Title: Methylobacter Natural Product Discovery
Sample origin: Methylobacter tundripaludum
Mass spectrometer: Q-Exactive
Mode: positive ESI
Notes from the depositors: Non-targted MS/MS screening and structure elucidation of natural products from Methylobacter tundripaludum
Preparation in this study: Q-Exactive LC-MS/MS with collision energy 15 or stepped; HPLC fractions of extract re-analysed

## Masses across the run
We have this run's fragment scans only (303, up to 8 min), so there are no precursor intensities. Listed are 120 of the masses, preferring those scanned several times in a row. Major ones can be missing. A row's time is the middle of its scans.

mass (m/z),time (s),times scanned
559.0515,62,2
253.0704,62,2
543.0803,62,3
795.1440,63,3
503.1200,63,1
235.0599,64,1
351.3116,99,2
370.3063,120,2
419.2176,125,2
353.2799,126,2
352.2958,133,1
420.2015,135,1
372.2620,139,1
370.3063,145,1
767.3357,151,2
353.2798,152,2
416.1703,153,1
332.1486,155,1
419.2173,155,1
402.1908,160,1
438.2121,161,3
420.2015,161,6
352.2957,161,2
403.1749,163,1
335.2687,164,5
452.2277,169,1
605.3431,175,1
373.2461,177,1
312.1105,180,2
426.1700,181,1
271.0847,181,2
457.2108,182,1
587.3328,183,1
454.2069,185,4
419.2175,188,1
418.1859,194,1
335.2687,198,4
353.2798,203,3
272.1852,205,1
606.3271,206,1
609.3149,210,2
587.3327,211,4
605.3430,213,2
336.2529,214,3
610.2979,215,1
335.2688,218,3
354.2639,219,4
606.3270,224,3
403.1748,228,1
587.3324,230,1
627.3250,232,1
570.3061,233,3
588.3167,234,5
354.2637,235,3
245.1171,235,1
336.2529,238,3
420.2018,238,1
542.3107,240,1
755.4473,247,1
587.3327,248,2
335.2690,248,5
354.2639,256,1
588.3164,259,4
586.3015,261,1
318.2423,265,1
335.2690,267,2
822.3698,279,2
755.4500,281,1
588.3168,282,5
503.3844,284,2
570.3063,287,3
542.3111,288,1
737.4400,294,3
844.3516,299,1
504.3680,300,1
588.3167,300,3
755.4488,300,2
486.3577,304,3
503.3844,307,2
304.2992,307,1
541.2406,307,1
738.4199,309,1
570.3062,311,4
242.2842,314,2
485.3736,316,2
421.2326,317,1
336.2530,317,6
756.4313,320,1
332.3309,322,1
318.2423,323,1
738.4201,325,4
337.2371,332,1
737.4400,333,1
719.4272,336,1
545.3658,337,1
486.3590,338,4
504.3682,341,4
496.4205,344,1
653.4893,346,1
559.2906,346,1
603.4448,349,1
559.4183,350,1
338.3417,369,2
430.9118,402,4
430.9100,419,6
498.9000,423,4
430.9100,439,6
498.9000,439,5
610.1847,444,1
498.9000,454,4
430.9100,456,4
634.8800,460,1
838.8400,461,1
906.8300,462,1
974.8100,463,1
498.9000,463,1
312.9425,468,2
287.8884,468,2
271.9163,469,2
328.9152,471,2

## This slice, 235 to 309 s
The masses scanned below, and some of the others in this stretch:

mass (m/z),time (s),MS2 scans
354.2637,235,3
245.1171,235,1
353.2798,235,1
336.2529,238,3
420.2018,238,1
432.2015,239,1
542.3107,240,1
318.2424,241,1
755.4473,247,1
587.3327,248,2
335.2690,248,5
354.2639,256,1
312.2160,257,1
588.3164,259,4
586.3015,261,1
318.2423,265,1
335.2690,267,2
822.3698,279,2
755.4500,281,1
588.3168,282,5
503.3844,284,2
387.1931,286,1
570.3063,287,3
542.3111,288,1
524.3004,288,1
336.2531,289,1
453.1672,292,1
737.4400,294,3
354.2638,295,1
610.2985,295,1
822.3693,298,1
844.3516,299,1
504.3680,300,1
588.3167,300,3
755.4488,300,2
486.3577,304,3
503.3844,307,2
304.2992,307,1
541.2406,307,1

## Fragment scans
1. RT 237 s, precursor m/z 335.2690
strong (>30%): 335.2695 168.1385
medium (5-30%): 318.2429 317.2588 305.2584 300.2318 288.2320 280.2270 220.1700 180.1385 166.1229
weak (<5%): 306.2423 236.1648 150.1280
Ion formula C20H35N2O2+; adduct and structure open.
Peaks: 150.1280 C10H16N+ (loss of C10H19NO2) | 166.1229 C10H16NO+ (loss of C10H19NO) | 180.1385 C11H18NO+ (loss of C9H17NO) | 220.1700 C14H22NO+ (loss of C6H13NO) | 236.1648 C14H22NO2+ (loss of C6H13N) | 280.2270 C17H30NO2+ (loss of C3H5N) | 288.2320 C19H30NO+ (loss of CH5NO) | 300.2318 C20H30NO+ (loss of H2O + NH3) | 305.2584 C19H33N2O+ (loss of CH2O) | 306.2423 C19H32NO2+ (loss of CH3N) | 317.2588 C20H33N2O+ (loss of H2O) | 318.2429 C20H32NO2+ (loss of NH3) | 335.2695 C20H35N2O2+ precursor

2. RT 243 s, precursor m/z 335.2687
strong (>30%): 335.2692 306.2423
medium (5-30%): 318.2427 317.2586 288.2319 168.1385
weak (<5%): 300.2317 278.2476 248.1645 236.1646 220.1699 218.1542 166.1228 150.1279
Ion formula C20H35N2O2+; adduct and structure open.
Peaks: 150.1279 C10H16N+ (loss of C10H19NO2) | 166.1228 C10H16NO+ (loss of C10H19NO) | 218.1542 C14H20NO+ (loss of C6H15NO) | 220.1699 C14H22NO+ (loss of C6H13NO) | 236.1646 C14H22NO2+ (loss of C6H13N) | 248.1645 C15H22NO2+ (loss of C5H13N) | 278.2476 C18H32NO+ (loss of C2H3NO) | 288.2319 C19H30NO+ (loss of CH5NO) | 300.2317 C20H30NO+ (loss of H2O + NH3) | 306.2423 C19H32NO2+ (loss of CH3N) | 317.2586 C20H33N2O+ (loss of H2O) | 318.2427 C20H32NO2+ (loss of NH3) | 335.2692 C20H35N2O2+ precursor

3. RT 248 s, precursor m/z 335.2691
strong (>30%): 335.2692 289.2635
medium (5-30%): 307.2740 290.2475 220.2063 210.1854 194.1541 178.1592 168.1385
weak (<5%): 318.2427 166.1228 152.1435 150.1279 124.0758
Ion formula C20H35N2O2+; adduct and structure open.
Peaks: 124.0758 C7H10NO+ | 150.1279 C10H16N+ (loss of C10H19NO2) | 152.1435 C10H18N+ (loss of C10H17NO2) | 166.1228 C10H16NO+ (loss of C10H19NO) | 178.1592 C12H20N+ (loss of C8H15NO2) | 194.1541 C12H20NO+ (loss of C8H15NO) | 210.1854 C13H24NO+ (loss of C7H11NO) | 220.2063 C15H26N+ (loss of C5H9NO2) | 289.2635 C19H33N2+ (loss of CH2O2) | 290.2475 C19H32NO+ (loss of CH3NO) | 307.2740 C19H35N2O+ (loss of CO) | 318.2427 C20H32NO2+ (loss of NH3) | 335.2692 C20H35N2O2+ precursor

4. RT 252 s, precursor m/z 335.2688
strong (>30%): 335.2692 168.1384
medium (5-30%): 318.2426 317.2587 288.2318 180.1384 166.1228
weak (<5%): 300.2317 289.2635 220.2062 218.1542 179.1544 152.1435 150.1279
Ion formula C20H35N2O2+; adduct and structure open.
Peaks: 150.1279 C10H16N+ (loss of C10H19NO2) | 152.1435 C10H18N+ (loss of C10H17NO2) | 166.1228 C10H16NO+ (loss of C10H19NO) | 179.1544 C11H19N2+ (loss of C9H16O2) | 180.1384 C11H18NO+ (loss of C9H17NO) | 218.1542 C14H20NO+ (loss of C6H15NO) | 220.2062 C15H26N+ (loss of C5H9NO2) | 288.2318 C19H30NO+ (loss of CH5NO) | 289.2635 C19H33N2+ (loss of CH2O2) | 300.2317 C20H30NO+ (loss of H2O + NH3) | 317.2587 C20H33N2O+ (loss of H2O) | 318.2426 C20H32NO2+ (loss of NH3) | 335.2692 C20H35N2O2+ precursor

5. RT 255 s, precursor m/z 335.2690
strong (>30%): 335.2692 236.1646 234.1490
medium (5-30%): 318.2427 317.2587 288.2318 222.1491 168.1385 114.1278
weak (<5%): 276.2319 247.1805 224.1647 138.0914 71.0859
Likely formula C20H34N2O2 ([M+H]+, ion C20H35N2O2+).
Peaks: 71.0859 C5H11+ | 114.1278 C7H16N+ | 138.0914 C8H12NO+ (loss of C12H23NO) | 222.1491 C13H20NO2+ (loss of C7H15N) | 224.1647 C13H22NO2+ (loss of C7H13N) | 234.1490 C14H20NO2+ (loss of C6H15N) | 236.1646 C14H22NO2+ (loss of C6H13N) | 247.1805 C15H23N2O+ (loss of C5H12O) | 276.2319 C18H30NO+ (loss of C2H5NO) | 288.2318 C19H30NO+ (loss of CH5NO) | 317.2587 C20H33N2O+ (loss of H2O) | 318.2427 C20H32NO2+ (loss of NH3) | 335.2692 C20H35N2O2+ precursor

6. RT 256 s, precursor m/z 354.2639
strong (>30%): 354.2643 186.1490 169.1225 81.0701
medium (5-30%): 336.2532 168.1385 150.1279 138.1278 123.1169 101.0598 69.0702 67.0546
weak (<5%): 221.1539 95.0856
Ion formula C20H36NO4+; adduct and structure open.
Peaks: 67.0546 C5H7+ | 69.0702 C5H9+ | 81.0701 C6H9+ | 95.0856 C7H11+ | 101.0598 C5H9O2+ | 123.1169 C9H15+ | 138.1278 C9H16N+ | 150.1279 C10H16N+ | 169.1225 C10H17O2+ (loss of C10H19NO2) | 186.1490 C10H20NO2+ (loss of C10H16O2) | 221.1539 C14H21O2+ (loss of C6H15NO2) | 336.2532 C20H34NO3+ (loss of H2O) | 354.2643 C20H36NO4+ precursor

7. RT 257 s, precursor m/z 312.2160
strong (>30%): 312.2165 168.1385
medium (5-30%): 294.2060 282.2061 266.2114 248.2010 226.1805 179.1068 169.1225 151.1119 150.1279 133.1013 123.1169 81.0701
Ion formula C17H30NO4+; adduct and structure open.
Peaks: 81.0701 C6H9+ | 123.1169 C9H15+ (loss of C8H15NO4) | 133.1013 C10H13+ (loss of C7H17NO4) | 150.1279 C10H16N+ (loss of C7H14O4) | 151.1119 C10H15O+ (loss of C7H15NO3) | 169.1225 C10H17O2+ (loss of C7H13NO2) | 179.1068 C11H15O2+ (loss of C6H15NO2) | 226.1805 C13H24NO2+ (loss of C4H6O2) | 248.2010 C16H26NO+ (loss of CH2O2 + H2O) | 266.2114 C16H28NO2+ (loss of CH2O2) | 282.2061 C16H28NO3+ (loss of CH2O) | 294.2060 C17H28NO3+ (loss of H2O) | 312.2165 C17H30NO4+ precursor

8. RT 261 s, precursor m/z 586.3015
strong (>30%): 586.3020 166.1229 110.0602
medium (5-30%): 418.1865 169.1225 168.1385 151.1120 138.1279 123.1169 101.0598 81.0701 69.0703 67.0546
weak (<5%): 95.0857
Tentative formulas, best first: C32H44NO9+ 0.66. Assuming C32H44NO9+: assigned ions: 418.1865 C22H28NO7+, 169.1225 C10H17O2+, 166.1229 C10H16NO+, 151.1120 C10H15O+, 123.1169 C9H15+, 101.0598 C5H9O2+, 95.0857 C7H11+, 81.0701 C6H9+, 69.0703 C5H9+, 67.0546 C5H7+.

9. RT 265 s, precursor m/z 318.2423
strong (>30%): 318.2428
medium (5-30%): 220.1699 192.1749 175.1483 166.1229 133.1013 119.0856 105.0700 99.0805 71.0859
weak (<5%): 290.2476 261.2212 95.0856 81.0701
Ion formula C20H32NO2+; adduct and structure open.
Peaks: 71.0859 C5H11+ | 81.0701 C6H9+ | 95.0856 C7H11+ | 99.0805 C6H11O+ | 105.0700 C8H9+ | 119.0856 C9H11+ (loss of C11H21NO2) | 133.1013 C10H13+ (loss of C10H19NO2) | 166.1229 C10H16NO+ (loss of C10H16O) | 175.1483 C13H19+ (loss of C7H13NO2) | 192.1749 C13H22N+ (loss of C7H10O2) | 220.1699 C14H22NO+ (loss of C6H10O) | 261.2212 C18H29O+ (loss of C2H3NO) | 290.2476 C19H32NO+ (loss of CO) | 318.2428 C20H32NO2+ precursor

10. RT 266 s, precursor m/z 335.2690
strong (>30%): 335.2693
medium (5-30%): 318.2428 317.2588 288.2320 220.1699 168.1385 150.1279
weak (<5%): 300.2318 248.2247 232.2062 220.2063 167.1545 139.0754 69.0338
Ion formula C20H35N2O2+; adduct and structure open.
Peaks: 69.0338 C4H5O+ | 139.0754 C8H11O2+ (loss of C12H24N2) | 150.1279 C10H16N+ (loss of C10H19NO2) | 167.1545 C10H19N2+ (loss of C10H16O2) | 220.1699 C14H22NO+ (loss of C6H13NO) | 220.2063 C15H26N+ (loss of C5H9NO2) | 232.2062 C16H26N+ (loss of C4H9NO2) | 248.2247 C16H28N2+• | 288.2320 C19H30NO+ (loss of CH5NO) | 300.2318 C20H30NO+ (loss of H2O + NH3) | 317.2588 C20H33N2O+ (loss of H2O) | 318.2428 C20H32NO2+ (loss of NH3) | 335.2693 C20H35N2O2+ precursor

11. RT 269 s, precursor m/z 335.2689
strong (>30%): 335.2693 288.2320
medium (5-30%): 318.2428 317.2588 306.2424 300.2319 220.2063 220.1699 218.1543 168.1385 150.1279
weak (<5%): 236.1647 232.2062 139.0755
Ion formula C20H35N2O2+; adduct and structure open.
Peaks: 139.0755 C8H11O2+ (loss of C12H24N2) | 150.1279 C10H16N+ (loss of C10H19NO2) | 218.1543 C14H20NO+ (loss of C6H15NO) | 220.1699 C14H22NO+ (loss of C6H13NO) | 220.2063 C15H26N+ (loss of C5H9NO2) | 232.2062 C16H26N+ (loss of C4H9NO2) | 236.1647 C14H22NO2+ (loss of C6H13N) | 288.2320 C19H30NO+ (loss of CH5NO) | 300.2319 C20H30NO+ (loss of H2O + NH3) | 306.2424 C19H32NO2+ (loss of CH3N) | 317.2588 C20H33N2O+ (loss of H2O) | 318.2428 C20H32NO2+ (loss of NH3) | 335.2693 C20H35N2O2+ precursor

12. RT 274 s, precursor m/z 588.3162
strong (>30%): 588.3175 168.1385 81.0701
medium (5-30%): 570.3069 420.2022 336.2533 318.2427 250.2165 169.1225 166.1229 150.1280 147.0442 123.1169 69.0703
Ion formula probably C32H46NO9+.
Peaks: 69.0703 C5H9+ | 81.0701 C6H9+ | 123.1169 C9H15+ | 147.0442 C9H7O2+ | 150.1280 C10H16N+ | 166.1229 C10H16NO+ | 169.1225 C10H17O2+ | 250.2165 C16H28NO+ | 318.2427 C20H32NO2+ | 336.2533 C20H34NO3+ | 420.2022 C22H30NO7+ (loss of C10H16O2) | 570.3069 C32H44NO8+ (loss of H2O) | 588.3175 C32H46NO9+ precursor

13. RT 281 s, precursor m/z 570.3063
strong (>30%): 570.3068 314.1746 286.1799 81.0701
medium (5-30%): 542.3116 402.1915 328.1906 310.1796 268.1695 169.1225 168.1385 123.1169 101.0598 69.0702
Ion formula probably C32H44NO8+.
Peaks: 69.0702 C5H9+ | 81.0701 C6H9+ | 101.0598 C5H9O2+ | 123.1169 C9H15+ | 169.1225 C10H17O2+ | 268.1695 C18H22NO+ | 286.1799 C18H24NO2+ | 310.1796 C20H24NO2+ | 314.1746 C19H24NO3+ | 328.1906 C20H26NO3+ | 402.1915 C22H28NO6+ (loss of C10H16O2) | 542.3116 C31H44NO7+ (loss of CO) | 570.3068 C32H44NO8+ precursor

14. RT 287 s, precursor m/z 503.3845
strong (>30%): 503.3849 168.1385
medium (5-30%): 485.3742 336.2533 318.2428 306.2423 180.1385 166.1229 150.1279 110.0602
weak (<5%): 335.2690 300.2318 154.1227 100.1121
Ion formula C30H51N2O4+; adduct and structure open.
Peaks: 100.1121 C6H14N+ | 110.0602 C6H8NO+ | 150.1279 C10H16N+ | 154.1227 C9H16NO+ | 166.1229 C10H16NO+ | 180.1385 C11H18NO+ | 300.2318 C20H30NO+ | 306.2423 C19H32NO2+ (loss of C11H19NO2) | 318.2428 C20H32NO2+ (loss of C10H19NO2) | 335.2690 C20H35N2O2+ (loss of C10H16O2) | 336.2533 C20H34NO3+ (loss of C10H17NO) | 485.3742 C30H49N2O3+ (loss of H2O) | 503.3849 C30H51N2O4+ precursor

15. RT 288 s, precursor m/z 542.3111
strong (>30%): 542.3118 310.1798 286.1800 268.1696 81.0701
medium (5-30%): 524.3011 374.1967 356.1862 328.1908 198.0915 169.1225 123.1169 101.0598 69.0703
Ion formula probably C31H44NO7+.
Peaks: 69.0703 C5H9+ | 81.0701 C6H9+ | 101.0598 C5H9O2+ | 123.1169 C9H15+ | 169.1225 C10H17O2+ | 198.0915 C13H12NO+ | 268.1696 C18H22NO+ | 286.1800 C18H24NO2+ | 310.1798 C20H24NO2+ | 328.1908 C20H26NO3+ | 356.1862 C21H26NO4+ (loss of C10H18O3) | 374.1967 C21H28NO5+ (loss of C10H16O2) | 524.3011 C31H42NO6+ (loss of H2O) | 542.3118 C31H44NO7+ precursor

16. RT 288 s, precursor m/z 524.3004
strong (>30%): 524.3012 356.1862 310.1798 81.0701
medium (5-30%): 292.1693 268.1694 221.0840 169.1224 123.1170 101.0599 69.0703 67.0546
Ion formula probably C31H42NO6+.
Peaks: 67.0546 C5H7+ | 69.0703 C5H9+ | 81.0701 C6H9+ | 101.0599 C5H9O2+ | 123.1170 C9H15+ | 169.1224 C10H17O2+ | 268.1694 C18H22NO+ | 292.1693 C20H22NO+ | 310.1798 C20H24NO2+ | 356.1862 C21H26NO4+ (loss of C10H16O2) | 524.3012 C31H42NO6+ precursor

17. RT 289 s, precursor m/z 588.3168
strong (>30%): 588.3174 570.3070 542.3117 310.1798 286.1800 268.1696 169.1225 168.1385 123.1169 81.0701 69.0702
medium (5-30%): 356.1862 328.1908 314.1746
Ion formula probably C32H46NO9+.
Peaks: 69.0702 C5H9+ | 81.0701 C6H9+ | 123.1169 C9H15+ | 169.1225 C10H17O2+ | 268.1696 C18H22NO+ | 286.1800 C18H24NO2+ | 310.1798 C20H24NO2+ | 314.1746 C19H24NO3+ | 328.1908 C20H26NO3+ | 356.1862 C21H26NO4+ | 542.3117 C31H44NO7+ (loss of CH2O2) | 570.3070 C32H44NO8+ (loss of H2O) | 588.3174 C32H46NO9+ precursor

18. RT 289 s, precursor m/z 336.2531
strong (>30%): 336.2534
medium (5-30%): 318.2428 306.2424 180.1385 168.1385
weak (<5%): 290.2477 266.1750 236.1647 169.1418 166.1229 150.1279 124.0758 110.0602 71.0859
Ion formula C20H34NO3+; adduct and structure open.
Peaks: 71.0859 C5H11+ | 110.0602 C6H8NO+ | 124.0758 C7H10NO+ | 150.1279 C10H16N+ (loss of C10H18O3) | 166.1229 C10H16NO+ (loss of C10H18O2) | 180.1385 C11H18NO+ (loss of C9H16O2) | 236.1647 C14H22NO2+ (loss of C6H12O) | 266.1750 C15H24NO3+ (loss of C5H10) | 290.2477 C19H32NO+ (loss of CH2O2) | 306.2424 C19H32NO2+ (loss of CH2O) | 318.2428 C20H32NO2+ (loss of H2O) | 336.2534 C20H34NO3+ precursor

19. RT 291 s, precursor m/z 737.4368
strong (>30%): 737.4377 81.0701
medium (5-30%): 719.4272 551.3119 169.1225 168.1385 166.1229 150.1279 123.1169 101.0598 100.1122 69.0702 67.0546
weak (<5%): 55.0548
Precursor loses H2O to 719.4272. Fragments with one fitting formula: 169.1225 C10H17O2+, 166.1229 C10H16NO+, 150.1279 C10H16N+, 123.1169 C9H15+, 101.0598 C5H9O2+, 100.1122 C6H14N+, 81.0701 C6H9+, 69.0702 C5H9+, 67.0546 C5H7+, 55.0548 C4H7+. Tentative formulas, best first: C42H61N2O9+ 0.33.

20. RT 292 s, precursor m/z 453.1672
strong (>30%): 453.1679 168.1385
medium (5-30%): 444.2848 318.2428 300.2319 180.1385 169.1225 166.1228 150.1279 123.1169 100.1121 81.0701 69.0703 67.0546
Fragments with one fitting formula: 169.1225 C10H17O2+, 166.1228 C10H16NO+, 150.1279 C10H16N+, 123.1169 C9H15+, 100.1121 C6H14N+, 81.0701 C6H9+, 69.0703 C5H9+, 67.0546 C5H7+.

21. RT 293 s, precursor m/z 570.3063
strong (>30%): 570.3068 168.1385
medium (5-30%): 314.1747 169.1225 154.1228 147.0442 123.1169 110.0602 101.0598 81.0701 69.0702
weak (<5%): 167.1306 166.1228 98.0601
Ion formula probably C32H44NO8+.
Peaks: 69.0702 C5H9+ | 81.0701 C6H9+ | 101.0598 C5H9O2+ | 110.0602 C6H8NO+ | 123.1169 C9H15+ | 147.0442 C9H7O2+ | 154.1228 C9H16NO+ | 166.1228 C10H16NO+ | 169.1225 C10H17O2+ | 314.1747 C19H24NO3+ | 570.3068 C32H44NO8+ precursor

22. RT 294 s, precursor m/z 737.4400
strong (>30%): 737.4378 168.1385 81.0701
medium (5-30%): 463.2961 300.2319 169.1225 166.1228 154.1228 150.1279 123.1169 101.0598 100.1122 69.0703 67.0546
Fragments with one fitting formula: 169.1225 C10H17O2+, 166.1228 C10H16NO+, 154.1228 C9H16NO+, 150.1279 C10H16N+, 123.1169 C9H15+, 101.0598 C5H9O2+, 100.1122 C6H14N+, 81.0701 C6H9+, 69.0703 C5H9+, 67.0546 C5H7+. Tentative formulas, best first: C39H65N2O9S+ 0.12.

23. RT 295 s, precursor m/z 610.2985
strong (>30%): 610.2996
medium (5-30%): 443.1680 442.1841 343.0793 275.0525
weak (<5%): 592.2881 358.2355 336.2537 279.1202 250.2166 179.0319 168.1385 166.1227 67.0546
Ion formula probably C32H45NNaO9+. Another ion of the same compound would help confirm this.
Peaks: 166.1227 C10H16NO+ | 179.0319 C7H8NaO4+ | 250.2166 C16H28NO+ | 275.0525 C12H12NaO6+ | 279.1202 C13H20NaO5+ | 336.2537 C20H34NO3+ | 343.0793 C16H16NaO7+ | 610.2996 C32H45NNaO9+ precursor

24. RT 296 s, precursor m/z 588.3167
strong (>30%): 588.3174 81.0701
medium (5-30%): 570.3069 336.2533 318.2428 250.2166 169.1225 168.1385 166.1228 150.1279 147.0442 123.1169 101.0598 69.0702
Ion formula probably C32H46NO9+.
Peaks: 69.0702 C5H9+ | 81.0701 C6H9+ | 101.0598 C5H9O2+ | 123.1169 C9H15+ | 147.0442 C9H7O2+ | 150.1279 C10H16N+ | 166.1228 C10H16NO+ | 169.1225 C10H17O2+ | 250.2166 C16H28NO+ | 318.2428 C20H32NO2+ | 336.2533 C20H34NO3+ | 570.3069 C32H44NO8+ (loss of H2O) | 588.3174 C32H46NO9+ precursor

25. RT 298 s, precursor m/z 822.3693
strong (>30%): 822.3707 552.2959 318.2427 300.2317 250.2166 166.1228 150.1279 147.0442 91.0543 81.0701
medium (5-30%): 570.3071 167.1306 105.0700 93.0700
Fragments with one fitting formula: 166.1228 C10H16NO+, 150.1279 C10H16N+, 105.0700 C8H9+, 93.0700 C7H9+, 91.0543 C7H7+, 81.0701 C6H9+. Possible markers: 91.0543 (benzyl or tropylium).

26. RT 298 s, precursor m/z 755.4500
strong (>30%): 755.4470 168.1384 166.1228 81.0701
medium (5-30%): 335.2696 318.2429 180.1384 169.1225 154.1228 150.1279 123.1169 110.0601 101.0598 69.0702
Fragments with one fitting formula: 169.1225 C10H17O2+, 166.1228 C10H16NO+, 154.1228 C9H16NO+, 150.1279 C10H16N+, 123.1169 C9H15+, 110.0601 C6H8NO+, 101.0598 C5H9O2+, 81.0701 C6H9+, 69.0702 C5H9+. Tentative formulas, best first: C42H63N2O10+ 0.09.

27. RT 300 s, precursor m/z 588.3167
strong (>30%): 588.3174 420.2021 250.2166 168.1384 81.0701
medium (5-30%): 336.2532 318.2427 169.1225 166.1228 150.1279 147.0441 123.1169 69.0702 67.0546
Ion formula probably C32H46NO9+.
Peaks: 67.0546 C5H7+ | 69.0702 C5H9+ | 81.0701 C6H9+ | 123.1169 C9H15+ | 147.0441 C9H7O2+ | 150.1279 C10H16N+ | 166.1228 C10H16NO+ | 169.1225 C10H17O2+ | 250.2166 C16H28NO+ | 318.2427 C20H32NO2+ | 336.2532 C20H34NO3+ | 420.2021 C22H30NO7+ (loss of C10H16O2) | 588.3174 C32H46NO9+ precursor

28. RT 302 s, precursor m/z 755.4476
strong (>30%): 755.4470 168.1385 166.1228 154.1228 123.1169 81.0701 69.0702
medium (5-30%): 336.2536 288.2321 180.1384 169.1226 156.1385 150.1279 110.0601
Fragments with one fitting formula: 169.1226 C10H17O2+, 166.1228 C10H16NO+, 156.1385 C9H18NO+, 154.1228 C9H16NO+, 150.1279 C10H16N+, 123.1169 C9H15+, 110.0601 C6H8NO+, 81.0701 C6H9+, 69.0702 C5H9+. Tentative formulas, best first: C42H63N2O10+ 0.26.

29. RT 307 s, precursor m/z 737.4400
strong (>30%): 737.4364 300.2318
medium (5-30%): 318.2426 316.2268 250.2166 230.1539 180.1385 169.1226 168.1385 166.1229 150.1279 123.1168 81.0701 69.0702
Fragments with one fitting formula: 169.1226 C10H17O2+, 166.1229 C10H16NO+, 150.1279 C10H16N+, 123.1168 C9H15+, 81.0701 C6H9+, 69.0702 C5H9+.

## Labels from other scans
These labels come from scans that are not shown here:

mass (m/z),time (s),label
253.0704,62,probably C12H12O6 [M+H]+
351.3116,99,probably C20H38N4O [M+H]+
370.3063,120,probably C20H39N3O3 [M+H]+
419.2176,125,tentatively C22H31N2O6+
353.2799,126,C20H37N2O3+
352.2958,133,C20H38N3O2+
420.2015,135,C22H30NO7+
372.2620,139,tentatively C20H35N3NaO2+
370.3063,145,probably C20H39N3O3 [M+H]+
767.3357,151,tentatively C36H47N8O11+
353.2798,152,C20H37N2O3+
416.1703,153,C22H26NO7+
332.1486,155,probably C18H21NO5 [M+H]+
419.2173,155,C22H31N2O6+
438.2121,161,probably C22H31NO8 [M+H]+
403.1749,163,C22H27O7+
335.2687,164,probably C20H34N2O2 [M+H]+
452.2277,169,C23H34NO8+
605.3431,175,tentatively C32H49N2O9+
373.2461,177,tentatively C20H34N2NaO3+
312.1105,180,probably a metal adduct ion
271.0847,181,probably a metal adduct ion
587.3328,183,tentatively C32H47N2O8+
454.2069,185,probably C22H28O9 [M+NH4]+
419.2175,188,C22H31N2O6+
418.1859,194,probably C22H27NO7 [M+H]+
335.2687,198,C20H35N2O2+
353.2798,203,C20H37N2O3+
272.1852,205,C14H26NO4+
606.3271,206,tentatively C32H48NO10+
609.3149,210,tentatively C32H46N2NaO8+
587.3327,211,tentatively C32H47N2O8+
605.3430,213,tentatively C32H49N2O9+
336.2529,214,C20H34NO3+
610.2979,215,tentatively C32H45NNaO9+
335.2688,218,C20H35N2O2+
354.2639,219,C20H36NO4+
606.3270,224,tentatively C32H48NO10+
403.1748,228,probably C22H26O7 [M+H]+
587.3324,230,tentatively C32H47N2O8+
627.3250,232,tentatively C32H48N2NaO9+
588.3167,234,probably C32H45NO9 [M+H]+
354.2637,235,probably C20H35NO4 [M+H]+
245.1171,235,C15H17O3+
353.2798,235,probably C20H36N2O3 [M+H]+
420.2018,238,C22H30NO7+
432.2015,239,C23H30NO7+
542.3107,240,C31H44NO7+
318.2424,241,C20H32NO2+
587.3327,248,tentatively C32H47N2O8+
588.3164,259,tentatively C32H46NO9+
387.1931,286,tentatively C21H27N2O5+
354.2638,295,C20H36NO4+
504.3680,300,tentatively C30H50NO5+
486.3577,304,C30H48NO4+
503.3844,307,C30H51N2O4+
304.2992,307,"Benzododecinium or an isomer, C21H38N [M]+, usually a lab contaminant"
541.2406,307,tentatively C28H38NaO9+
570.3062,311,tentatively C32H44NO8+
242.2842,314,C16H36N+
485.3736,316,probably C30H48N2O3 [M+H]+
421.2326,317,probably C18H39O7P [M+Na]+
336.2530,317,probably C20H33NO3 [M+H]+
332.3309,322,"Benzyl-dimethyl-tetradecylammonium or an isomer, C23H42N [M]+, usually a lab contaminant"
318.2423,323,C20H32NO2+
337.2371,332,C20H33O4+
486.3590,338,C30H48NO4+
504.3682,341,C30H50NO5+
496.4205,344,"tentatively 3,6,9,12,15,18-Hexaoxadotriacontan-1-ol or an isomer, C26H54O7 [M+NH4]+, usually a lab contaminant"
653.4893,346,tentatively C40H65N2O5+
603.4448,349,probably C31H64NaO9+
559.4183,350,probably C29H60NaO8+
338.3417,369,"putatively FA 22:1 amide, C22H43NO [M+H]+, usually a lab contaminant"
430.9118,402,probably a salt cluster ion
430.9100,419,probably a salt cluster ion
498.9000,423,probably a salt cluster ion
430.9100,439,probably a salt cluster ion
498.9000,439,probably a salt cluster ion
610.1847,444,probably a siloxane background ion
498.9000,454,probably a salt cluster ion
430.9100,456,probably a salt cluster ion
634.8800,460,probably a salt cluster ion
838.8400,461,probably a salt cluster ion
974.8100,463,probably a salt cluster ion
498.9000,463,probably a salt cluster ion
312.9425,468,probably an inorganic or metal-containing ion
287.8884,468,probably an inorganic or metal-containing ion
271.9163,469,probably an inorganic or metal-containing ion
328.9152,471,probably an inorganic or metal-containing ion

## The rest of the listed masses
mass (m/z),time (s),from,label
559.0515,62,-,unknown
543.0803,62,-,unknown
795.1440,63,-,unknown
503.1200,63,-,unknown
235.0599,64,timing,probably [M+H-H2O]+ of the molecule that gives 253.0704 (C12H12O6)
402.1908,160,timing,probably [M+H-2H2O]+ of the molecule that gives 438.2121 (C22H31NO8)
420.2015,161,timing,probably [M+H-H2O]+ of the molecule that gives 438.2121 (C22H31NO8)
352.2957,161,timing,probably [M+NH4]+ of the molecule that gives 335.2687 (C20H34N2O2)
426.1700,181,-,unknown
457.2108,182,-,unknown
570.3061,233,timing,probably [M+H-H2O]+ of the molecule that gives 588.3167 (C32H45NO9)
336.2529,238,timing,probably [M+H-NH3]+ of the molecule that gives 353.2798 (C20H36N2O3)
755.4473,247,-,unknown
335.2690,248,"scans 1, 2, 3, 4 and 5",probably C20H34N2O2 [M+H]+
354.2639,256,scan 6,C20H36NO4+
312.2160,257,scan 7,C17H30NO4+
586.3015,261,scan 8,unknown
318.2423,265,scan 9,C20H32NO2+
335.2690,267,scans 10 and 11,C20H35N2O2+
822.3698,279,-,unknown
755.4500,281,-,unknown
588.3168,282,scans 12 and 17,tentatively C32H46NO9+
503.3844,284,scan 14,C30H51N2O4+
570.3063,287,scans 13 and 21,tentatively C32H44NO8+
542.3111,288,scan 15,tentatively C31H44NO7+
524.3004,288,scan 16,tentatively C31H42NO6+
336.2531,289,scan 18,C20H34NO3+
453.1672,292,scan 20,unknown
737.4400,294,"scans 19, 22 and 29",unknown
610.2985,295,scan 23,tentatively C32H45NNaO9+
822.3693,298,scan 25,unknown
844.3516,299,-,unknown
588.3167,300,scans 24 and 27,tentatively C32H46NO9+
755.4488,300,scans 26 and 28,unknown
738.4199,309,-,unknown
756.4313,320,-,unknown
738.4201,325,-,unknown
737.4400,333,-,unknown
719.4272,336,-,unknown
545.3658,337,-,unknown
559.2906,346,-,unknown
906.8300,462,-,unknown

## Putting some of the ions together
- At 62 s, 2 masses probably come from one molecule, C12H12O6: 253.0704 [M+H]+ and 235.0599 [M+H-H2O]+.
- At 161 s, 3 masses probably come from one molecule, C22H31NO8: 438.2121 [M+H]+, 420.2015 [M+H-H2O]+ and 402.1908 [M+H-2H2O]+.
- At 164 s, 2 masses probably come from one molecule, C20H34N2O2: 335.2687 [M+H]+ and 352.2957 [M+NH4]+.
- At 234 s, 2 masses probably come from one molecule, C32H45NO9: 588.3167 [M+H]+ and 570.3061 [M+H-H2O]+.
- At 235 s, 2 masses probably come from one molecule, C20H36N2O3: 353.2798 [M+H]+ and 336.2529 [M+H-NH3]+.